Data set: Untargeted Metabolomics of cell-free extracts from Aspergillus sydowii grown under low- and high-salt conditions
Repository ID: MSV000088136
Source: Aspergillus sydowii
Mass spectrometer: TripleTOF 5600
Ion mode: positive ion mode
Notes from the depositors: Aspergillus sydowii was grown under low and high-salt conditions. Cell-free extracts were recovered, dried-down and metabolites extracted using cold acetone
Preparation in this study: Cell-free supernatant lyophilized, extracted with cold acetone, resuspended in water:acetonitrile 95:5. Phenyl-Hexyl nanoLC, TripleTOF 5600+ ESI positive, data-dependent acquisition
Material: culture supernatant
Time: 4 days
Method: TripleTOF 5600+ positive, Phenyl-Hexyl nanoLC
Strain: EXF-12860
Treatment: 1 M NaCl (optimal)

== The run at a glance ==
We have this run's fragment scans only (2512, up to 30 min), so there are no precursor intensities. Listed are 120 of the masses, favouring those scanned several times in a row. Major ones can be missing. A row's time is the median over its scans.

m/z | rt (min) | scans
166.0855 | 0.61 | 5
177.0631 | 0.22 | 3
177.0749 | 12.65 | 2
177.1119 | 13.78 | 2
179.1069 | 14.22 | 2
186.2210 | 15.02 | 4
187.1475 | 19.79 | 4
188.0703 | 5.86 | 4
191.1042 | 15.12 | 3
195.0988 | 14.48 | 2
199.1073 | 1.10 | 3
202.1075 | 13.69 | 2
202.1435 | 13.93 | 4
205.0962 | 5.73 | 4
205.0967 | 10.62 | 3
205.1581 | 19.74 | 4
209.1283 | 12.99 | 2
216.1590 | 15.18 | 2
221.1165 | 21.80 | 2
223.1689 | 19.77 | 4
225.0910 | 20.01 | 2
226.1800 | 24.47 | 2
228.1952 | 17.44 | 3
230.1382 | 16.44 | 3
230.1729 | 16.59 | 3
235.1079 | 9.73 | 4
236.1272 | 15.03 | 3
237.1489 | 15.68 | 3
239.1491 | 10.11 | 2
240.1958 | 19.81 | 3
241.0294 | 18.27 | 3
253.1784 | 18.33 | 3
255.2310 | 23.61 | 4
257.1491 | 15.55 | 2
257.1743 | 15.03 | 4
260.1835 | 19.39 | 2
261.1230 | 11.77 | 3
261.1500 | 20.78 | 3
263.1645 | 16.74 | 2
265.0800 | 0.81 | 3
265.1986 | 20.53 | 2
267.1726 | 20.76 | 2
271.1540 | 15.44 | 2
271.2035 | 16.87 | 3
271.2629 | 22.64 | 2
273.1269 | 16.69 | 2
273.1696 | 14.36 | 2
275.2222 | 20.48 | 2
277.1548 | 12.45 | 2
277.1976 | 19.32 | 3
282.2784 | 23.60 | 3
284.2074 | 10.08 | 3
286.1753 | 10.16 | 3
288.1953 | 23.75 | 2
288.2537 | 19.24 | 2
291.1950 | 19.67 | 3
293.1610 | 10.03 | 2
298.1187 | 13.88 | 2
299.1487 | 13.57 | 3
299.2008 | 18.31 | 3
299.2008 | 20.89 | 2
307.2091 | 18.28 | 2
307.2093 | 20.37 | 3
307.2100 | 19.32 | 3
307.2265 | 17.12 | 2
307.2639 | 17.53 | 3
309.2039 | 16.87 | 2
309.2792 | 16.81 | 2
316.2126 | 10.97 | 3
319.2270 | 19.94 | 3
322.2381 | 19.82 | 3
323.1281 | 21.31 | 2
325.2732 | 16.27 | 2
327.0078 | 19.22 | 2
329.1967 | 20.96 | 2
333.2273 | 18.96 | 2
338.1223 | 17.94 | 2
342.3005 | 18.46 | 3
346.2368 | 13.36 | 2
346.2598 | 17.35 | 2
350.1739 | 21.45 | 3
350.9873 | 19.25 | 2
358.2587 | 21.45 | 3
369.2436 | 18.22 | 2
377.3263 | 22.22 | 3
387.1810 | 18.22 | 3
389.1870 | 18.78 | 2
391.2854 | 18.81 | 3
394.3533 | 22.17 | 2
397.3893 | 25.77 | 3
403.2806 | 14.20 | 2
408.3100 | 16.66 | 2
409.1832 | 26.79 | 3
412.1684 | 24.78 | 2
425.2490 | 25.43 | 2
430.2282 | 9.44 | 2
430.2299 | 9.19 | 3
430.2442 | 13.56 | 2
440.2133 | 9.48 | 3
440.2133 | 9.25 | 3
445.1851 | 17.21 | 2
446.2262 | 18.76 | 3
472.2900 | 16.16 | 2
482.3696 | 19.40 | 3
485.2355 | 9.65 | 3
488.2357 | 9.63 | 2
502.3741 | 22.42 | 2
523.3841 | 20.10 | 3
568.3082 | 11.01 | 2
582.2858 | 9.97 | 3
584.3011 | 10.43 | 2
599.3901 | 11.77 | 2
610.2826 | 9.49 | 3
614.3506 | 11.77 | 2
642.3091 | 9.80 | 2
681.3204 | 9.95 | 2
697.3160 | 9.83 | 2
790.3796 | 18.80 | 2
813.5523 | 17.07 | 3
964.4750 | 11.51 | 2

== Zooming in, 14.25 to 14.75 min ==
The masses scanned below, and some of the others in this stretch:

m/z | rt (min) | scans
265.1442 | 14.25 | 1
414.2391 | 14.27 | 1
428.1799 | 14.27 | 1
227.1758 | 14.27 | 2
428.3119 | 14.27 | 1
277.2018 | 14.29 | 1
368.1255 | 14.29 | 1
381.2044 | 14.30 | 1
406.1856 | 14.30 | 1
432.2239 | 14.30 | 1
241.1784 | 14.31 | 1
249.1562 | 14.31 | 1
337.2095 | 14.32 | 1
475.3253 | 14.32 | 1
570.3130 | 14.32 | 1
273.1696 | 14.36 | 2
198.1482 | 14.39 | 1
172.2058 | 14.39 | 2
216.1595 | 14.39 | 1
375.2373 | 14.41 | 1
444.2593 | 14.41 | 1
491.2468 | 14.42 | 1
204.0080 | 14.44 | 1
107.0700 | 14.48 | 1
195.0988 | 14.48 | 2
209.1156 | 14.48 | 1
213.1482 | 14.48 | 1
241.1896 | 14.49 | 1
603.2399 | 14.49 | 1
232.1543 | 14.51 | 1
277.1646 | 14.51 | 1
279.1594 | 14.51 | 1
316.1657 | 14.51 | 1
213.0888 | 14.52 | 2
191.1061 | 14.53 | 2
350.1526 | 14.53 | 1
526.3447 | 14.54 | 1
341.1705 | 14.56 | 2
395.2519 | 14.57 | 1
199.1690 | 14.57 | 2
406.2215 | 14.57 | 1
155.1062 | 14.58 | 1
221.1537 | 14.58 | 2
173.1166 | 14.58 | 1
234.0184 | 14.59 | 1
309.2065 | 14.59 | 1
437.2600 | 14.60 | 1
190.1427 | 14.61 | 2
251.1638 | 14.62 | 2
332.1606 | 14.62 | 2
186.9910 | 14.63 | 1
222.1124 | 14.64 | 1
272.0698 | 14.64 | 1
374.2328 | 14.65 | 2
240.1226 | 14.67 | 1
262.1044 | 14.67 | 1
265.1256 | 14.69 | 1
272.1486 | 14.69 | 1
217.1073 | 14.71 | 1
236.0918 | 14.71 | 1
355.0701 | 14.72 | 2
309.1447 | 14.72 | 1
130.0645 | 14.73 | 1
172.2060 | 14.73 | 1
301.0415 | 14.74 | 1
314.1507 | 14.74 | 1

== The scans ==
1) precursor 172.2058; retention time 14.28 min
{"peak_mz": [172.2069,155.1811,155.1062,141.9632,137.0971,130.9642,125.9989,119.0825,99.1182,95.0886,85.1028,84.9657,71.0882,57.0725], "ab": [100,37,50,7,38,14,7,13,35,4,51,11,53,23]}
Composition C11H26N+; not identified further.

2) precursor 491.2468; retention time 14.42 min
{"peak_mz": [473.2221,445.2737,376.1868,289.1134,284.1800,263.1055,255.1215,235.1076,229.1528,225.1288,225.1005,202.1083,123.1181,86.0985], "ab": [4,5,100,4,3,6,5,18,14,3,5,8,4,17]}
C24H35N4O7+; most likely C24H34N4O7 as [M+H]+. No structure assigned. (p = 0.80).
Ranked candidates for C24H34N4O7 [M+H]+: CC(C)CC(NC(=O)C(Cc1ccccc1)NC(=O)C(N)CC(=O)O)C(=O)N1CCCC1C(=O)O (in silico), p=0.07 | CCC(C)C(NC(=O)C(Cc1ccccc1)NC(=O)C(N)CC(=O)O)C(=O)N1CCCC1C(=O)O (in silico), p=0.06 | other, p=0.87
Peak formulas, by exact mass: 376.1868: C19H26N3O5+ (loss of C5H9NO2) | 289.1134: C10H17N4O6+ | 235.1076: C12H15N2O3+ | 229.1528: C11H21N2O3+ | 202.1083: C9H16NO4+

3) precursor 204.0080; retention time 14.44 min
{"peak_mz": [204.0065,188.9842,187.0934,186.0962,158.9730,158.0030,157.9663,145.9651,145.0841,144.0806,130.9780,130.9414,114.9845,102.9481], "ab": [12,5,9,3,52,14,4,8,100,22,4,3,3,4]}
Reads as inorganic or metal-containing ion. This scan alone may not settle the call. (p = 0.73)

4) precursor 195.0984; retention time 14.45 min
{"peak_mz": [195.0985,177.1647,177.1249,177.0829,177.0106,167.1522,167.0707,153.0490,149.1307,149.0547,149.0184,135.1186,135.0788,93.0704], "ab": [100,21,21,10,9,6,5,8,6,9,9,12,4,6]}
Tentative composition C9H16NaO3+. This ion alone may not settle the call.

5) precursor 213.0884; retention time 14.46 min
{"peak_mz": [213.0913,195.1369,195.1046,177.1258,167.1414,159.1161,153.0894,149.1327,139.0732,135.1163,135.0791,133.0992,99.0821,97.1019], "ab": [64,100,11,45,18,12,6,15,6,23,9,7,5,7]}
Composition C12H14NaO2+; not identified further. This ion alone may not settle the call. Much of the strong signal is not assigned to this ion.

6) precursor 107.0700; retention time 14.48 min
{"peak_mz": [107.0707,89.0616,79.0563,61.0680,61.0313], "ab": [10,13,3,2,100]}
C4H11O3+; most likely C4H10O3 as [M+H]+. No structure assigned. Much of the strong signal is not assigned to this ion.

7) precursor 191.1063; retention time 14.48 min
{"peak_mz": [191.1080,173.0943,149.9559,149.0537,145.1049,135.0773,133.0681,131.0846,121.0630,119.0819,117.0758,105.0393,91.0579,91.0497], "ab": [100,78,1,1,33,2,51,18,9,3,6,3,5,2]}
Tentative composition C12H15O2+. This ion alone may not settle the call.

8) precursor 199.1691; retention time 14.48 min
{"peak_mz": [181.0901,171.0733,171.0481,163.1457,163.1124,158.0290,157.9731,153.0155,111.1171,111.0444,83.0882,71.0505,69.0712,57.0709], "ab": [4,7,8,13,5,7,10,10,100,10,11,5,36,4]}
Low-mass fragments fit 111.1171 C8H15+, 69.0712 C5H9+. Formula candidates: C12H23O2+ 0.48. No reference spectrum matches.

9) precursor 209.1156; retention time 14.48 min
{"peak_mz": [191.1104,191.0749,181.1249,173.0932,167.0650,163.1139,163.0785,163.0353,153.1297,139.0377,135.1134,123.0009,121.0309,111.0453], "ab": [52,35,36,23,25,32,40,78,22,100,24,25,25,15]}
No confident formula. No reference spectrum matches.

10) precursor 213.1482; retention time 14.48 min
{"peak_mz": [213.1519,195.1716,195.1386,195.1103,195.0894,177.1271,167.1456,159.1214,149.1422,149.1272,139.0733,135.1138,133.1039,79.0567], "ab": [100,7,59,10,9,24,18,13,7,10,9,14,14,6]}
Losses from the precursor: H2O to 195.1386, 2 H2O to 177.1271. Formula candidates: C12H21O3+ 0.76. Assuming C12H21O3+: assigned product ions: 195.1386 C12H19O2+, 177.1271 C12H17O+. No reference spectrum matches.

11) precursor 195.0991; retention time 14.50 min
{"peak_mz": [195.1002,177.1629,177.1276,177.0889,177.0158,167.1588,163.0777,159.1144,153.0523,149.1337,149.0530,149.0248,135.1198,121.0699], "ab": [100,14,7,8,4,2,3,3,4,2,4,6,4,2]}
Composition C9H16NaO3+; not identified further. This ion alone may not settle the call.

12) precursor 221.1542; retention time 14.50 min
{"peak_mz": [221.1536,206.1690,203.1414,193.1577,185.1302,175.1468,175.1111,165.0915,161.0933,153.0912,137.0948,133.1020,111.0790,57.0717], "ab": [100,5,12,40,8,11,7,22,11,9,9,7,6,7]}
Composition C14H21O2+; not identified further. (p = 0.99).
Peak formulas, by exact mass: 221.1536: C14H21O2+ precursor | 203.1414: C14H19O+ (loss of H2O) | 193.1577: C13H21O+ (loss of CO) | 175.1468: C13H19+ (loss of CH2O2) | 175.1111: C12H15O+ (loss of C2H6O) | 165.0915: C10H13O2+ (loss of C4H8) | 153.0912: C9H13O2+ (loss of C5H8) | 137.0948: C9H13O+ (loss of C5H8O) | 133.1020: C10H13+ (loss of C4H8O2) | 111.0790: C7H11O+ (loss of C7H10O)

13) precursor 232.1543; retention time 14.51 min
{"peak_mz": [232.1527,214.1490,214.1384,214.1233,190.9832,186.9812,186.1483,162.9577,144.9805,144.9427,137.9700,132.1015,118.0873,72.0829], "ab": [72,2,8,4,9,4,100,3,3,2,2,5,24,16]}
Composition C11H22NO4+; not identified further. This scan alone may not settle the call. (p = 0.91).
Peak formulas, by exact mass: 232.1527: C11H22NO4+ precursor | 186.1483: C10H20NO2+ (loss of CH2O2) | 132.1015: C6H14NO2+ (loss of C5H8O2) | 118.0873: C5H12NO2+ (loss of C6H10O2)

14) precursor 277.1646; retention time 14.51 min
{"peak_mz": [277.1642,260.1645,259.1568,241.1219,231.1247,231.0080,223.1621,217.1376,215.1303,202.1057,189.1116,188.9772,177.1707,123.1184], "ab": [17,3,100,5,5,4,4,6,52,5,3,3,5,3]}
C13H25O6+; most likely C13H24O6 as [M+H]+. No structure assigned. This scan alone may not settle the call. (p = 0.93).
Ranked candidates for C13H24O6 [M+H]+: bis(2-hydroxyethyl) nonanedioate, O=C(CCCCCCCC(=O)OCCO)OCCO, p=0.44 | 9-[2-(2-hydroxyethoxy)ethoxy]-9-oxononanoic acid, O=C(O)CCCCCCCC(=O)OCCOCCO, p=0.09 | other, p=0.47
Peak formulas, by exact mass: 277.1642: C13H25O6+ precursor | 259.1568: C13H23O5+ (loss of H2O) | 231.1247: C11H19O5+ (loss of C2H6O)

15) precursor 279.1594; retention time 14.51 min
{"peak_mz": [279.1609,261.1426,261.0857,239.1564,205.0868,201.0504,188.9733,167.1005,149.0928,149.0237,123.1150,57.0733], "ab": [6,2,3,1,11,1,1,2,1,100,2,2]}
Tentatively Dibutyl phthalate, CCCCOC(=O)c1ccccc1C(=O)OCCCC or a related isomer (C16H22O4, [M+H]+). (p = 0.52). Class: Benzene and substituted derivatives.
Peak formulas, by exact mass: 279.1609: C16H23O4+ precursor | 205.0868: C12H13O3+ (loss of C4H10O) | 149.0237: C8H5O3+ (loss of C8H18O)

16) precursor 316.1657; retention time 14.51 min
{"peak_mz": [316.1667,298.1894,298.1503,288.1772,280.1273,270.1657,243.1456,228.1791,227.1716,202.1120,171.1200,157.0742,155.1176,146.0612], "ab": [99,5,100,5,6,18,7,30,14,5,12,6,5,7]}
C17H22N3O3+; most likely C17H21N3O3 as [M+H]+. No structure assigned. Much of the strong signal is not assigned to this ion.

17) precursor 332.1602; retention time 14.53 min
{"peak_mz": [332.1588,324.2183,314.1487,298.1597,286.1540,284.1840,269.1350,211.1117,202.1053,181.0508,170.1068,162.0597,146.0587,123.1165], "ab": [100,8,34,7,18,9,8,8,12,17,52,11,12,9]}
C17H22N3O4+; most likely C17H21N3O4 as [M+H]+. No structure assigned. (p = 0.85).
Ranked candidates for C17H21N3O4 [M+H]+: CC(C)CC1NC(=O)C2CC3(O)c4ccc(O)cc4NC3N2C1=O (in silico), p=0.06 | CC(C)CC1NC(=O)C2CC3(O)c4c(O)cccc4NC3N2C1=O (in silico), p=0.03 | CC(C)CC1NC(=O)C2CC3(O)c4ccccc4NC3ON2C1=O (in silico), p=0.03 | other, p=0.88
Peak formulas, by exact mass: 332.1588: C17H22N3O4+ precursor | 314.1487: C17H20N3O3+ (loss of H2O) | 286.1540: C16H20N3O2+ (loss of CH2O2) | 211.1117: C15H15O+ (loss of C2H7N3O3) | 181.0508: C9H9O4+ (loss of C8H13N3) | 146.0587: C9H8NO+ (loss of C8H14N2O3) | 123.1165: C9H15+

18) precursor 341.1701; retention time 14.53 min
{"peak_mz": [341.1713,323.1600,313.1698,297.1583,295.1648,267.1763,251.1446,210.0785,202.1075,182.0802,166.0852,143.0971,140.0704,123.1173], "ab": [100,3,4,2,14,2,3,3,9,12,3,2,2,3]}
Tentative composition C16H25N2O6+. (p = 0.57).
Peak formulas, by exact mass: 341.1713: C16H25N2O6+ precursor | 323.1600: C16H23N2O5+ (loss of H2O) | 295.1648: C15H23N2O4+ (loss of CH2O2) | 202.1075: C9H16NO4+ (loss of C7H9NO2) | 182.0802: C9H12NO3+ (loss of C7H13NO3) | 166.0852: C9H12NO2+ (loss of C7H13NO4) | 140.0704: C7H10NO2+ | 123.1173: C9H15+

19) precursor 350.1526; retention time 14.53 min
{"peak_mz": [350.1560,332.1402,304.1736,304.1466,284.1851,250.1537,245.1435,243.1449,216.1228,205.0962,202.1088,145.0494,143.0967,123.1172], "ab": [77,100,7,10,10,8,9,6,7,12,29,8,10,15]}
Losses from the precursor: H2O to 332.1402, CH2O2 to 304.1466. Low-mass fragments fit 123.1172 C9H15+. No confident formula. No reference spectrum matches.

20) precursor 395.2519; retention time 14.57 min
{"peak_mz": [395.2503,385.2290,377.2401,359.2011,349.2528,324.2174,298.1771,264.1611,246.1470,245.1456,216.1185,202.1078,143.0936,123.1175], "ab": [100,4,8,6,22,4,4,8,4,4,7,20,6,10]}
Losses from the precursor: H2O to 377.2401. Low-mass fragments fit 123.1175 C9H15+. No confident formula. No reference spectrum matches.

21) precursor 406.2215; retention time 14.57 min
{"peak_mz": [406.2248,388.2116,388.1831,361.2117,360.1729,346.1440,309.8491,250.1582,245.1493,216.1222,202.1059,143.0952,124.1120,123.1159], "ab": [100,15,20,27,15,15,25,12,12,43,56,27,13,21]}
Losses from the precursor: H2O to 388.2116. No confident formula. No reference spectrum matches.

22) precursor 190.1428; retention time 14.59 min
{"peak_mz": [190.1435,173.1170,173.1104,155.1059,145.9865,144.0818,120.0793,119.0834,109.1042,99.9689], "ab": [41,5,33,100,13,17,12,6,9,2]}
Tentative composition C9H20NO3+. This scan alone may not settle the call. (p = 0.73).
Peak formulas, by exact mass: 190.1435: C9H20NO3+ precursor | 173.1170: C9H17O3+ (loss of NH3) | 155.1059: C9H15O2+ (loss of H2O + NH3) | 120.0793: C8H10N+

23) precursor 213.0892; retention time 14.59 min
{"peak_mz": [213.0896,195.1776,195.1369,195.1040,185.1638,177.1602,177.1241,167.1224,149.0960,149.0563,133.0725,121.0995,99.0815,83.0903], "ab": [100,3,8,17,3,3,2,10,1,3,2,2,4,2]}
Composition C12H14NaO2+; not identified further. This ion alone may not settle the call.

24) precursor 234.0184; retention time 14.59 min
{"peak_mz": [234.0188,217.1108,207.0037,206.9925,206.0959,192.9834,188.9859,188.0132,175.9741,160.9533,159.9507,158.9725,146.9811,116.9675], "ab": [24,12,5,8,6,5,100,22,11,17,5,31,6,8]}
Reads as inorganic or metal-containing ion. (p = 0.80)

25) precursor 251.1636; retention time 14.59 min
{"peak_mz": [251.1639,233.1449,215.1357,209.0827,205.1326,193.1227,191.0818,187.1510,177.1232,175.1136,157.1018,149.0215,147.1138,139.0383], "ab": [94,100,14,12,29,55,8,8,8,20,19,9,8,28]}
C15H23O3+; most likely C15H22O3 as [M+H]+. No structure assigned.

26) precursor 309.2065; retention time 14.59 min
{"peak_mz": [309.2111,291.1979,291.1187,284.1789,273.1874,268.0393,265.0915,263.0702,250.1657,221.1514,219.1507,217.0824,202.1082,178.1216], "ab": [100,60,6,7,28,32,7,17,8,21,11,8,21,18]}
Losses from the precursor: H2O to 291.1979, 2 H2O to 273.1874. No confident formula. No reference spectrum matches.

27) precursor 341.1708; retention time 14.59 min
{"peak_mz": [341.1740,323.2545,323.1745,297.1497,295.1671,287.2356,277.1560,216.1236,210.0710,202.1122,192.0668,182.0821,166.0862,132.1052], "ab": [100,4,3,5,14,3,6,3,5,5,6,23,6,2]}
Composition C16H25N2O6+; not identified further. (p = 0.96). Class: Carboxylic acids and derivatives. This scan alone may not settle the call.
Peak formulas, by exact mass: 341.1740: C16H25N2O6+ precursor | 295.1671: C15H23N2O4+ (loss of CH2O2) | 277.1560: C15H21N2O3+ (loss of CH2O2 + H2O) | 216.1236: C10H18NO4+ (loss of C6H7NO2) | 192.0668: C10H10NO3+ (loss of C6H15NO3) | 182.0821: C9H12NO3+ (loss of C7H13NO3) | 166.0862: C9H12NO2+ (loss of C7H13NO4)

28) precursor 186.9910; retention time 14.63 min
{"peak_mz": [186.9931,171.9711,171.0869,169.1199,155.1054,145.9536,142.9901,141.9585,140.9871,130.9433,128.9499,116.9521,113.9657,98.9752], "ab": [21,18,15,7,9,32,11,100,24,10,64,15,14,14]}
Reads as inorganic or metal-containing ion. (p = 0.80)

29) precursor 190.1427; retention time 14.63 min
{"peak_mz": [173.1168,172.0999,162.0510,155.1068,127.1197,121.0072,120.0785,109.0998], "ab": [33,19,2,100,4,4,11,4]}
C9H20NO3+; most likely C9H16O3 as [M+NH4]+. No structure assigned. (p = 0.85).
Ranked candidates for C9H16O3 [M+NH4]+: 8-oxo-nonanoic acid, CC(=O)CCCCCCC(=O)O, p=0.14 | FA 9:1+1O, O=CCCCCCCCC(=O)O, p=0.04 | other, p=0.82
Peak formulas, by exact mass: 173.1168: C9H17O3+ (loss of NH3) | 155.1068: C9H15O2+ (loss of H2O + NH3)

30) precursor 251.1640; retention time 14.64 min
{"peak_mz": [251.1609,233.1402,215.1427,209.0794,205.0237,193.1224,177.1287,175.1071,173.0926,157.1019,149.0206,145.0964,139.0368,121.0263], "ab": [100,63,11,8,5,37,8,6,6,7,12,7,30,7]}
Losses from the precursor: 2 H2O to 215.1427. No confident formula. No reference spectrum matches.

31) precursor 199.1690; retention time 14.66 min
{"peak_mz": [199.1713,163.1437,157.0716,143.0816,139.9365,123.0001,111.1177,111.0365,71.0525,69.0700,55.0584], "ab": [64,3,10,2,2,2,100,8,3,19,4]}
Composition C12H23O2+; not identified further. (p = 0.92).
Peak formulas, by exact mass: 199.1713: C12H23O2+ precursor | 111.1177: C8H15+ (loss of C4H8O2) | 69.0700: C5H9+ (loss of C7H14O2)

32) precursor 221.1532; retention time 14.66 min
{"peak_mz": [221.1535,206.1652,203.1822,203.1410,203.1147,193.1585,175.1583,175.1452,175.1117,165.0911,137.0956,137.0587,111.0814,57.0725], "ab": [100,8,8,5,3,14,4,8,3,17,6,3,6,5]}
Composition C14H21O2+; not identified further. This scan alone may not settle the call.

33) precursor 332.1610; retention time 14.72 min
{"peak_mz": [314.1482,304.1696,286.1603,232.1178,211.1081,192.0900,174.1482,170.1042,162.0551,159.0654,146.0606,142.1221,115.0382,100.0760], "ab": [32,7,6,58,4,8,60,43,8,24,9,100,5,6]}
C17H22N3O4+; most likely C17H21N3O4 as [M+H]+. No structure assigned. This scan alone may not settle the call. (p = 0.81).
Peak formulas, by exact mass: 314.1482: C17H20N3O3+ (loss of H2O) | 211.1081: C10H15N2O3+ (loss of C7H7NO) | 162.0551: C9H8NO2+ (loss of C8H14N2O2) | 159.0654: C7H11O4+ (loss of C10H11N3) | 146.0606: C9H8NO+ (loss of C8H14N2O3) | 142.1221: C8H16NO+ (loss of C9H6N2O3) | 115.0382: C5H7O3+ | 100.0760: C5H10NO+

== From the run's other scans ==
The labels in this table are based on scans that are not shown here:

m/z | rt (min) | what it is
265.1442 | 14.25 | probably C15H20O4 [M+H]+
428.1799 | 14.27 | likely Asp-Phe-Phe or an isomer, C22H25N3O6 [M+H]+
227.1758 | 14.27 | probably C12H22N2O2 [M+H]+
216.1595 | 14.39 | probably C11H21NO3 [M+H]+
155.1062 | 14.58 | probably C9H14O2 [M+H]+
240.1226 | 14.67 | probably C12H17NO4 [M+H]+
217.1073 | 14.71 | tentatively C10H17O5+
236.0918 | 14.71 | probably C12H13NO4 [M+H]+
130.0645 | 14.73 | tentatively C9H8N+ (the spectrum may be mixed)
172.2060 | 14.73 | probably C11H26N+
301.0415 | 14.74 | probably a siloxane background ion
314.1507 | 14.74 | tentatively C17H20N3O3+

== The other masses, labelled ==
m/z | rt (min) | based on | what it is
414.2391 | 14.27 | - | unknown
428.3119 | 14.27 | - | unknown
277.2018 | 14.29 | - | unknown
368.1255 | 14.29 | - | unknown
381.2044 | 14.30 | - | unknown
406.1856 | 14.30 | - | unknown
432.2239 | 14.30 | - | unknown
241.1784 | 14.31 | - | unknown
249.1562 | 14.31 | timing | probably [M+Na]+ of the molecule that gives 227.1758 (C12H22N2O2)
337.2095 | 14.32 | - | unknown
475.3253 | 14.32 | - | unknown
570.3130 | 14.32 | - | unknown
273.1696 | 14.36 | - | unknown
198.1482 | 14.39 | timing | probably [M+H-H2O]+ of the molecule that gives 216.1595 (C11H21NO3)
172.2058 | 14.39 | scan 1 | probably C11H26N+
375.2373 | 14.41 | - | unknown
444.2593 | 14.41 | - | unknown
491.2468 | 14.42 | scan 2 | probably C24H34N4O7 [M+H]+
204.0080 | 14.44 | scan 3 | probably an inorganic or metal-containing ion
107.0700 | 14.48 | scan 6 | probably C4H10O3 [M+H]+ (the spectrum may be mixed)
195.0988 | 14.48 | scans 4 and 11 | tentatively C9H16NaO3+
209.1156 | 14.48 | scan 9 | unknown
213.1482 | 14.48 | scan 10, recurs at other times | unknown (perhaps background, or a peak's tail)
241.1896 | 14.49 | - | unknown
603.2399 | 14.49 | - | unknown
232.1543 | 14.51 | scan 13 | probably C11H22NO4+
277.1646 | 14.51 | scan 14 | probably C13H24O6 [M+H]+
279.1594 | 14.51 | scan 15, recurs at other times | tentatively Dibutyl phthalate or an isomer, C16H22O4 [M+H]+, usually a lab contaminant (perhaps background, or a peak's tail)
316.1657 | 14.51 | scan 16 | probably C17H21N3O3 [M+H]+ (the spectrum may be mixed)
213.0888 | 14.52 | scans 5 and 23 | probably C12H14NaO2+ (the spectrum may be mixed)
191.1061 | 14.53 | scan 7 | tentatively C12H15O2+
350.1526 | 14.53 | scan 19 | unknown
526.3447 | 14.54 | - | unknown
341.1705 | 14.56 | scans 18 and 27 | tentatively C16H25N2O6+
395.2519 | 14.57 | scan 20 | unknown
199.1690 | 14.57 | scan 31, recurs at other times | C12H23O2+ (perhaps background, or a peak's tail)
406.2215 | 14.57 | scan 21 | unknown
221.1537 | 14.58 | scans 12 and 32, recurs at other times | C14H21O2+ (perhaps background, or a peak's tail)
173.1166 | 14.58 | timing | probably [M+H]+ of the molecule that gives 190.1427 (C9H16O3)
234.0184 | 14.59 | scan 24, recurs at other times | probably an inorganic or metal-containing ion (perhaps background, or a peak's tail)
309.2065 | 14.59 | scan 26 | unknown
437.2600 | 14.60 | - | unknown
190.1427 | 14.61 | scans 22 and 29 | probably C9H16O3 [M+NH4]+
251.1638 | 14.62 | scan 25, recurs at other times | probably C15H22O3 [M+H]+ (perhaps background, or a peak's tail)
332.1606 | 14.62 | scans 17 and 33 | probably C17H21N3O4 [M+H]+
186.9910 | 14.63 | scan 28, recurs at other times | probably an inorganic or metal-containing ion (perhaps background, or a peak's tail)
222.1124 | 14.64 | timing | probably [M+H-H2O]+ of the molecule that gives 240.1226 (C12H17NO4)
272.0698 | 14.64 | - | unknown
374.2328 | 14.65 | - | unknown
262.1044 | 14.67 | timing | probably [M+Na]+ of the molecule that gives 240.1226 (C12H17NO4)
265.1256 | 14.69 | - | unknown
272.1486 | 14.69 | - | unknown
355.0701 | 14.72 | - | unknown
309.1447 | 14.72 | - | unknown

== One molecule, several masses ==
- At 14.27 min, 2 masses probably come from one molecule, C12H22N2O2: 227.1758 [M+H]+ and 249.1562 [M+Na]+.
- At 14.39 min, 2 masses probably come from one molecule, C11H21NO3: 216.1595 [M+H]+ and 198.1482 [M+H-H2O]+.
- At 14.61 min, 2 masses probably come from one molecule, C9H16O3: 190.1427 [M+NH4]+ and 173.1166 [M+H]+.
- At 14.67 min, 3 masses probably come from one molecule, C12H17NO4: 240.1226 [M+H]+, 262.1044 [M+Na]+ and 222.1124 [M+H-H2O]+.